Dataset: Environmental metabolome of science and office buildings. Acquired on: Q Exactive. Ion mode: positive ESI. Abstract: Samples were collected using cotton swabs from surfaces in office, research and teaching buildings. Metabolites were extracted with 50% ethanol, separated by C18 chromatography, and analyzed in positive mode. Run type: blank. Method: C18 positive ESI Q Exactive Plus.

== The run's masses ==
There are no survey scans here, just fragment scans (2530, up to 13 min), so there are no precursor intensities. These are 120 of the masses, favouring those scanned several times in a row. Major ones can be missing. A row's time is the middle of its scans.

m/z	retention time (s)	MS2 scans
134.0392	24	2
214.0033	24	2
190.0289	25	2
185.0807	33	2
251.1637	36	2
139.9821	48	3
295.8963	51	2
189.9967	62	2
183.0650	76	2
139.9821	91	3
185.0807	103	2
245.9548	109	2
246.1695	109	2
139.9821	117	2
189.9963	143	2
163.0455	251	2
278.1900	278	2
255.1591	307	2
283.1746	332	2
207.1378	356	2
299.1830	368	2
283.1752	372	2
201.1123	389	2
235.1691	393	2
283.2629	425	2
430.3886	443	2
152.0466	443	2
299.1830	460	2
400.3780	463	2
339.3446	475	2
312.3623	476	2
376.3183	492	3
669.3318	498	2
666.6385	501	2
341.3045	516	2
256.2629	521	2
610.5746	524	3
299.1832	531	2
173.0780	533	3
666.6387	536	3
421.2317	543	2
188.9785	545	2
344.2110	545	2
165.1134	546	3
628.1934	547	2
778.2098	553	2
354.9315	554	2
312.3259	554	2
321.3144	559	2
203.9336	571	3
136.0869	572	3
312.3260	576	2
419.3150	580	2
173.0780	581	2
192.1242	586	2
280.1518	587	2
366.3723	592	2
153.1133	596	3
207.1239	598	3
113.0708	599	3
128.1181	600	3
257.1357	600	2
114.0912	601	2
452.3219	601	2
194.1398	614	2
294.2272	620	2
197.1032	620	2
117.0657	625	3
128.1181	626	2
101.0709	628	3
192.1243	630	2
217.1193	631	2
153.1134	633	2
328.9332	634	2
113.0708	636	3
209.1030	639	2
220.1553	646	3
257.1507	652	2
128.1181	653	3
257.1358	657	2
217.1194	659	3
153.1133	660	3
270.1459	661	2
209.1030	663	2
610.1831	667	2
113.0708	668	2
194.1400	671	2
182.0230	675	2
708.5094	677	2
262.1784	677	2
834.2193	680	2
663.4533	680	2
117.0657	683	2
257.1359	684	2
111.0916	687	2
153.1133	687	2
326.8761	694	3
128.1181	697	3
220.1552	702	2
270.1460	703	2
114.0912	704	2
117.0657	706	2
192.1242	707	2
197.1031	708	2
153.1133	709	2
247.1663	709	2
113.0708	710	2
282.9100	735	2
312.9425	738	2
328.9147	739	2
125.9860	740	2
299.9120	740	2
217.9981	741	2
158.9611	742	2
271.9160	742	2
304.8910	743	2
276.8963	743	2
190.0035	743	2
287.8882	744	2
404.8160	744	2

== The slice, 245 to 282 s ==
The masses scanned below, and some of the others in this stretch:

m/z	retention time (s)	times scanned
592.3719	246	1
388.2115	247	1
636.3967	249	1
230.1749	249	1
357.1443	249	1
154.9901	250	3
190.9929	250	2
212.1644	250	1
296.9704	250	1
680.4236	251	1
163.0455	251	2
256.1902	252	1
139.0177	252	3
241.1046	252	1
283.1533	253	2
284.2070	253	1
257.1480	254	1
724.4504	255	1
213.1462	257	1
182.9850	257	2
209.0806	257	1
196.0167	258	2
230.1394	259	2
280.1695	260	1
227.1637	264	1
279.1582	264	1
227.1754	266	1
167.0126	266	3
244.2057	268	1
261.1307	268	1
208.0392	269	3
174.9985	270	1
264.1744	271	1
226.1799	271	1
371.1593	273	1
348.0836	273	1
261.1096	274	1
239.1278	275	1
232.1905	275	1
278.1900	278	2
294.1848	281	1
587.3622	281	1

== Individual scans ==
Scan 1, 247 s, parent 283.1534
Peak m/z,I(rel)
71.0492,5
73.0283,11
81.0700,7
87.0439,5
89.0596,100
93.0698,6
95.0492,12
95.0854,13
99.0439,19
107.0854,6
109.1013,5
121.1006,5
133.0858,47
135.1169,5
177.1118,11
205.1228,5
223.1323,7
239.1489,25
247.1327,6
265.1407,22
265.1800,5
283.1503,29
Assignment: Composition C15H23O5+; not identified further. A better scan would help confirm this. Estimated probability 0.94.
Peak formulas, by exact mass: 283.1503: precursor; 247.1327: C15H19O3+ loss of 2 H2O; 223.1323: C13H19O3+ loss of C2H4O2; 205.1228: C13H17O2+ loss of C2H6O3; 177.1118: C8H17O4+; 135.1169: C10H15+; 133.0858: C6H13O3+; 121.1006: C9H13+; 109.1013: C8H13+; 107.0854: C8H11+; 99.0439: C5H7O2+; 95.0854: C7H11+; 95.0492: C6H7O+; 93.0698: C7H9+; 89.0596: C4H9O2+; 87.0439: C4H7O2+; 81.0700: C6H9+; 73.0283: C3H5O2+; 71.0492: C4H7O+

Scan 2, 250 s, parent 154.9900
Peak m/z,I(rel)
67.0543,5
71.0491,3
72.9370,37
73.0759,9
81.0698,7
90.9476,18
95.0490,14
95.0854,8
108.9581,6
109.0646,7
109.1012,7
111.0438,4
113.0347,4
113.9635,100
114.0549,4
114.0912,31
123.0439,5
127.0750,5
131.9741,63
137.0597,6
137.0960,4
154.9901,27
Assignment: Likely iron adduct ion: FeC4H7N2O+. Estimated probability 0.93.

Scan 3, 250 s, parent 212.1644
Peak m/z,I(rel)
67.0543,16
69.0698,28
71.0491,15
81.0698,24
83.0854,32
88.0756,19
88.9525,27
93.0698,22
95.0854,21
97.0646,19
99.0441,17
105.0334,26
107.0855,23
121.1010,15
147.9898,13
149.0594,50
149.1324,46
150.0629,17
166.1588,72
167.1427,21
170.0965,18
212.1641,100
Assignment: Composition C12H22NO2+; not identified further. Estimated probability 1.00.
Peak formulas, by exact mass: 212.1641: precursor; 167.1427: C11H19O+ loss of CH3NO; 166.1588: C11H20N+ loss of CH2O2; 149.1324: C11H17+ loss of CH5NO2; 121.1010: C9H13+ loss of C3H9NO2; 107.0855: C8H11+; 105.0334: C7H5O+; 99.0441: C5H7O2+; 97.0646: C6H9O+; 95.0854: C7H11+; 93.0698: C7H9+; 88.0756: C4H10NO+; 83.0854: C6H11+; 81.0698: C6H9+; 71.0491: C4H7O+; 69.0698: C5H9+; 67.0543: C5H7+

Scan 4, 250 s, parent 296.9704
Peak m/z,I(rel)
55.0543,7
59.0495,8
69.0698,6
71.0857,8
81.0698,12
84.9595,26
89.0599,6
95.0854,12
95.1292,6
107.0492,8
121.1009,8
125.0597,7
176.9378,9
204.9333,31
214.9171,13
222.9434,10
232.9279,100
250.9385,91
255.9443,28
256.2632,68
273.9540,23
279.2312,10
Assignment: Reads as inorganic or metal-containing ion. Estimated probability 0.80.

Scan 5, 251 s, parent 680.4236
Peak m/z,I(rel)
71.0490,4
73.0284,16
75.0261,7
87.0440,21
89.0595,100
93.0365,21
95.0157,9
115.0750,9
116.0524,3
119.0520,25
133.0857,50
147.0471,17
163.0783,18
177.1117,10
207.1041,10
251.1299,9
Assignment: Fragments with one fitting formula: 133.0857 C6H13O3+, 115.0750 C6H11O2+, 89.0595 C4H9O2+, 87.0440 C4H7O2+, 73.0284 C3H5O2+. Possible markers: 133.0857 (polyethylene glycol unit), 89.0595 (polyethylene glycol unit).

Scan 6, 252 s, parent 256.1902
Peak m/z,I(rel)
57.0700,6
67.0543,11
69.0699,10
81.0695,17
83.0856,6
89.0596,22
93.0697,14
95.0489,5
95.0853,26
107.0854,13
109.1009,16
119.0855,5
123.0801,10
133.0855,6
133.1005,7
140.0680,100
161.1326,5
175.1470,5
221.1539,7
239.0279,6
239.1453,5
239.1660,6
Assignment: Likely formula C14H22O3 ([M+NH4]+, ion C14H26NO3+). Estimated probability 0.73.
Peak formulas, by exact mass: 221.1539: C14H21O2+ loss of H2O + NH3; 175.1470: C13H19+; 161.1326: C12H17+; 133.1005: C10H13+; 123.0801: C8H11O+; 119.0855: C9H11+; 109.1009: C8H13+; 107.0854: C8H11+; 95.0853: C7H11+; 95.0489: C6H7O+; 93.0697: C7H9+; 83.0856: C6H11+; 81.0695: C6H9+; 69.0699: C5H9+; 67.0543: C5H7+; 57.0700: C4H9+

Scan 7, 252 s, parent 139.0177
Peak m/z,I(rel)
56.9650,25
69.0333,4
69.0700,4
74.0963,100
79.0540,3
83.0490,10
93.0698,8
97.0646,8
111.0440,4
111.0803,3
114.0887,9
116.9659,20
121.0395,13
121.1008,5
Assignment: Unknown.

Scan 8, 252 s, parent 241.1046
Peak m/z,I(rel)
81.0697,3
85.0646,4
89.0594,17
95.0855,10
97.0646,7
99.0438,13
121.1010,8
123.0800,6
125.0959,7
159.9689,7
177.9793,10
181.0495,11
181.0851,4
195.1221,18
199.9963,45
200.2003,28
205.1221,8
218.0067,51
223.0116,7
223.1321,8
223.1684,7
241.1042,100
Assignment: Composition C10H18NaO5+; not identified further. Another ion of the same compound would help confirm this. Some main peaks are unassigned, so the spectrum may be mixed.

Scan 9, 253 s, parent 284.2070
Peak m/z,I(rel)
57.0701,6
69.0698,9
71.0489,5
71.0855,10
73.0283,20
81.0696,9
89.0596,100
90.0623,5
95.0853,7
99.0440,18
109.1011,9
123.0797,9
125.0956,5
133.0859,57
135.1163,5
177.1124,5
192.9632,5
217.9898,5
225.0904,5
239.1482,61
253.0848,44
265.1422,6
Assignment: Likely formula C12H26O6 ([M+NH4]+, ion C12H30NO6+). Estimated probability 0.73.
Peak formulas, by exact mass: 239.1482: C10H23O6+ loss of C2H7N; 135.1163: C10H15+; 133.0859: C6H13O3+; 125.0956: C8H13O+; 123.0797: C8H11O+; 109.1011: C8H13+; 99.0440: C5H7O2+; 95.0853: C7H11+; 89.0596: C4H9O2+; 81.0696: C6H9+; 73.0283: C3H5O2+; 71.0855: C5H11+; 71.0489: C4H7O+; 69.0698: C5H9+; 57.0701: C4H9+

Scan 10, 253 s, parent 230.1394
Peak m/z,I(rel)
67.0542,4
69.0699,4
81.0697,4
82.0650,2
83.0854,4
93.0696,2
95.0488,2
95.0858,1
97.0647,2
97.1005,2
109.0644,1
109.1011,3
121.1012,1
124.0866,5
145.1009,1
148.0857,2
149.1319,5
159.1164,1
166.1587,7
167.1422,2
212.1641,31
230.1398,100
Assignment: Best ion formula, uncertain: C12H16N5+. The call may need more than this one scan.

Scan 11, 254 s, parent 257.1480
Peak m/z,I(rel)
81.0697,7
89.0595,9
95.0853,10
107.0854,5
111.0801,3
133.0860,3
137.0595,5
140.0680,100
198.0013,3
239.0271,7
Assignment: Fragments with one fitting formula: 107.0854 C8H11+, 95.0853 C7H11+, 89.0595 C4H9O2+, 81.0697 C6H9+.

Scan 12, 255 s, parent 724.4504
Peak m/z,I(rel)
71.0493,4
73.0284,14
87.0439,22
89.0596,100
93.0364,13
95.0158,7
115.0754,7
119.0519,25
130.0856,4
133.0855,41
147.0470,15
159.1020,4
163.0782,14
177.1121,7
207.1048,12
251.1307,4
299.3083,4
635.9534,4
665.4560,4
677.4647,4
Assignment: Fragments with one fitting formula: 133.0855 C6H13O3+, 115.0754 C6H11O2+, 89.0596 C4H9O2+, 87.0439 C4H7O2+, 73.0284 C3H5O2+. Possible markers: 133.0855 (polyethylene glycol unit), 89.0596 (polyethylene glycol unit).

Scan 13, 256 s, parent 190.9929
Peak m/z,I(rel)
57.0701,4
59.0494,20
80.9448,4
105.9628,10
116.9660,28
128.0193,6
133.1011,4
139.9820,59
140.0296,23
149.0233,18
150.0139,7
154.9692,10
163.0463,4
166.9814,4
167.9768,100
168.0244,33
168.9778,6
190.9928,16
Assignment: Reads as inorganic or metal-containing ion. Estimated probability 0.80.

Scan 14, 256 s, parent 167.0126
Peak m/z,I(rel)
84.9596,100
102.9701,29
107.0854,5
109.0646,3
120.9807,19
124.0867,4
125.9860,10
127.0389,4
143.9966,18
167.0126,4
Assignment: Reads as inorganic or metal-containing ion. Estimated probability 0.80.

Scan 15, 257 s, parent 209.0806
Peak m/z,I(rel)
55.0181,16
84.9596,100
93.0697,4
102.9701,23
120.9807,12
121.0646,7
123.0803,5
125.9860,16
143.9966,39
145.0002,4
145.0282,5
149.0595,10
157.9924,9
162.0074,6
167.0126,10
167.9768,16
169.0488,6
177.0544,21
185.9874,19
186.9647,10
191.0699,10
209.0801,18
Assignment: Composition C11H13O4+; not identified further. A better scan would help confirm this. Some main peaks are unassigned, so the spectrum may be mixed.

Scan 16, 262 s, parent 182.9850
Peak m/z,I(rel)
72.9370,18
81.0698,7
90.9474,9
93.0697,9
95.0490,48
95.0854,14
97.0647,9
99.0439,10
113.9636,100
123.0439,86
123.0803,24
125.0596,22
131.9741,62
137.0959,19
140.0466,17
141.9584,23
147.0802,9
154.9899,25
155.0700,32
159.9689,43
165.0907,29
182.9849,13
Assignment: Likely iron adduct ion: FeC5H7N2O2+. A better scan would help confirm this. Estimated probability 0.92.

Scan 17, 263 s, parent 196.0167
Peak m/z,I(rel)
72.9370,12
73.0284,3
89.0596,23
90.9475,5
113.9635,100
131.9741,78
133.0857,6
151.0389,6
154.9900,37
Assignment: Likely iron adduct ion: FeC6H10N3O+. Estimated probability 0.73.

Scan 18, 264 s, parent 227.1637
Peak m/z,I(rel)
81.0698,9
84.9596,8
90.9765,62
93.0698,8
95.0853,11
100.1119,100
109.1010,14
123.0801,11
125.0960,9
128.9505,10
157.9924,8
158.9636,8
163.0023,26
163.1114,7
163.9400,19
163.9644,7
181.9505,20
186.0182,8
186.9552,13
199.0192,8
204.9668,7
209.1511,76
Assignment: Best ion formula, uncertain: C13H23O3+. Some main peaks are unassigned, so the spectrum may be mixed.

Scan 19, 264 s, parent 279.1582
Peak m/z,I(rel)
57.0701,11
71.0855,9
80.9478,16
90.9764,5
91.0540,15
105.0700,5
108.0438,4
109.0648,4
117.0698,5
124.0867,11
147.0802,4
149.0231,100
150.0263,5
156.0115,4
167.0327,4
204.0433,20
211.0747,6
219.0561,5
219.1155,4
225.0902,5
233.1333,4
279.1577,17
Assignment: Best ion formula, uncertain: C16H23O4+. Estimated probability 0.58. Likely class: Benzene and substituted derivatives.
Peak formulas, by exact mass: 279.1577: precursor; 149.0231: C8H5O3+; 117.0698: C9H9+; 105.0700: C8H9+; 91.0540: C7H7+; 71.0855: C5H11+; 57.0701: C4H9+

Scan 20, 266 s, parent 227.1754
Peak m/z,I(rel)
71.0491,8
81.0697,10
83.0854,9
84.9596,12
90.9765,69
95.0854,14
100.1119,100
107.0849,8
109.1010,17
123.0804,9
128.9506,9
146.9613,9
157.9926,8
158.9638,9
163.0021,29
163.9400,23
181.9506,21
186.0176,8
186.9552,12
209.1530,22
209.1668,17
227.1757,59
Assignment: Best ion formula, uncertain: C12H23N2O2+.

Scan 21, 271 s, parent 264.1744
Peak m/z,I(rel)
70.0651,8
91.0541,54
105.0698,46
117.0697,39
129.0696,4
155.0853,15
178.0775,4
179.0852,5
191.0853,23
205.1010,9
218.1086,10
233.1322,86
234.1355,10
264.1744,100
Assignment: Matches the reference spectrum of Nortriptyline. Formula C19H21N, ion [M+H]+, structure CNCCC=C1c2ccccc2CCc2ccccc21. Isomers are not excluded. Belongs to Benzenoids > Dibenzocycloheptenes.
Peak formulas, by exact mass: 264.1744: precursor; 233.1322: C18H17+ loss of CH5N; 218.1086: C17H14+•; 205.1010: C16H13+ loss of C3H9N; 191.0853: C15H11+ loss of C4H11N; 179.0852: C14H11+ loss of C5H11N; 155.0853: C12H11+; 129.0696: C10H9+; 117.0697: C9H9+; 105.0698: C8H9+; 91.0541: C7H7+ benzyl/tropylium; 70.0651: C4H8N+

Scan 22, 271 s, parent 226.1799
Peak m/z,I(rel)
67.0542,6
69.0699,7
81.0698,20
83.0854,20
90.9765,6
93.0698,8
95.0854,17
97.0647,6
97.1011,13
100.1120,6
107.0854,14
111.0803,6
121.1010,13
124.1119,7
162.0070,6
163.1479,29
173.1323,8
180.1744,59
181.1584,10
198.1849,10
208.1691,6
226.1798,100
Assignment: Composition C13H24NO2+; not identified further. Estimated probability 1.00.
Peak formulas, by exact mass: 226.1798: precursor; 208.1691: C13H22NO+ loss of H2O; 198.1849: C12H24NO+ loss of CO; 181.1584: C12H21O+ loss of CH3NO; 180.1744: C12H22N+ loss of CH2O2; 173.1323: C13H17+ loss of 2 H2O + NH3; 163.1479: C12H19+ loss of CH5NO2; 124.1119: C8H14N+; 121.1010: C9H13+; 111.0803: C7H11O+; 107.0854: C8H11+; 100.1120: C6H14N+; 97.1011: C7H13+; 97.0647: C6H9O+; 95.0854: C7H11+; 93.0698: C7H9+; 83.0854: C6H11+; 81.0698: C6H9+; 69.0699: C5H9+; 67.0542: C5H7+

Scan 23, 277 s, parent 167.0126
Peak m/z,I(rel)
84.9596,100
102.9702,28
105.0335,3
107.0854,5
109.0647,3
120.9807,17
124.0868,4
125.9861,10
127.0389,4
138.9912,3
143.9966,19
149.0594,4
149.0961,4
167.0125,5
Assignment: Reads as inorganic or metal-containing ion. Estimated probability 0.80.

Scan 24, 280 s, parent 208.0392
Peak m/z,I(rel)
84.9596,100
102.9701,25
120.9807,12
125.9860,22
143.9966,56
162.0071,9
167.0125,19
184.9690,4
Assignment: Likely calcium adduct ion: CaC7H10N3O2+. Estimated probability 0.63.

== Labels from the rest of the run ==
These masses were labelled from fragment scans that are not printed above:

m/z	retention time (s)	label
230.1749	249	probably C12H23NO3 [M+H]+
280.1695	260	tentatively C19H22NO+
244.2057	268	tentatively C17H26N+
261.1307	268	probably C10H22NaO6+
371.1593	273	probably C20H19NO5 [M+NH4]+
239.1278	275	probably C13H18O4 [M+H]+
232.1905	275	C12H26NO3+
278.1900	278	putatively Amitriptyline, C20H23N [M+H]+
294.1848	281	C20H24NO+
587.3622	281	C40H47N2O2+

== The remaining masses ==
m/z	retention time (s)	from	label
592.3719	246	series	probably an ethoxylated polymer, in a series with steps of C2H4O
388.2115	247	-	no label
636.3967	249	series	probably an ethoxylated polymer, in a series with steps of C2H4O
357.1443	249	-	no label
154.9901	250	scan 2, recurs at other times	probably an iron adduct ion (perhaps background, or a peak's tail)
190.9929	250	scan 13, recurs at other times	probably an inorganic or metal-containing ion (perhaps background, or a peak's tail)
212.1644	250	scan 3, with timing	probably [M+H-H2O]+ of the molecule that gives 230.1749 (C12H23NO3)
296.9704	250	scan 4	probably an inorganic or metal-containing ion
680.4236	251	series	probably an ethoxylated polymer, in a series with steps of C2H4O
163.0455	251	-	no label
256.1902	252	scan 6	probably C14H22O3 [M+NH4]+
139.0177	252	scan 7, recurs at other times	no label (perhaps background, or a peak's tail)
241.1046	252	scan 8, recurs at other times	probably C10H18NaO5+ (the spectrum may be mixed) (perhaps background, or a peak's tail)
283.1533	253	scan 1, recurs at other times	probably C15H23O5+ (perhaps background, or a peak's tail)
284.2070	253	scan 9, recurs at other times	probably C12H26O6 [M+NH4]+ (perhaps background, or a peak's tail)
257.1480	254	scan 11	no label
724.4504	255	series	probably an ethoxylated polymer, in a series with steps of C2H4O
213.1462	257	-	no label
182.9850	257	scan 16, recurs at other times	probably an iron adduct ion (perhaps background, or a peak's tail)
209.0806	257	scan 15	probably C11H13O4+ (the spectrum may be mixed)
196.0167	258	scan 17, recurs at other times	probably an iron adduct ion (perhaps background, or a peak's tail)
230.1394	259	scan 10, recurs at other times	tentatively C12H16N5+ (perhaps background, or a peak's tail)
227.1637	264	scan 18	tentatively C13H23O3+ (the spectrum may be mixed)
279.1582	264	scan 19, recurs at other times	tentatively C16H23O4+ (perhaps background, or a peak's tail)
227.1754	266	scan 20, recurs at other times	tentatively C12H23N2O2+ (perhaps background, or a peak's tail)
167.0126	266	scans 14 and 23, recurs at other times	probably an inorganic or metal-containing ion (perhaps background, or a peak's tail)
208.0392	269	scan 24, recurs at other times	probably a calcium adduct ion (perhaps background, or a peak's tail)
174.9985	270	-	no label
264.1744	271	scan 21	putatively Nortriptyline, C19H21N [M+H]+
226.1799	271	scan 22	C13H24NO2+
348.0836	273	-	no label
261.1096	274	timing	probably [M+Na]+ of the molecule that gives 239.1278 (C13H18O4)

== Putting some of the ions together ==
- At 249 s, 2 masses probably come from one molecule, C12H23NO3: 230.1749 [M+H]+ and 212.1644 [M+H-H2O]+.
- At 275 s, 2 masses probably come from one molecule, C13H18O4: 239.1278 [M+H]+ and 261.1096 [M+Na]+.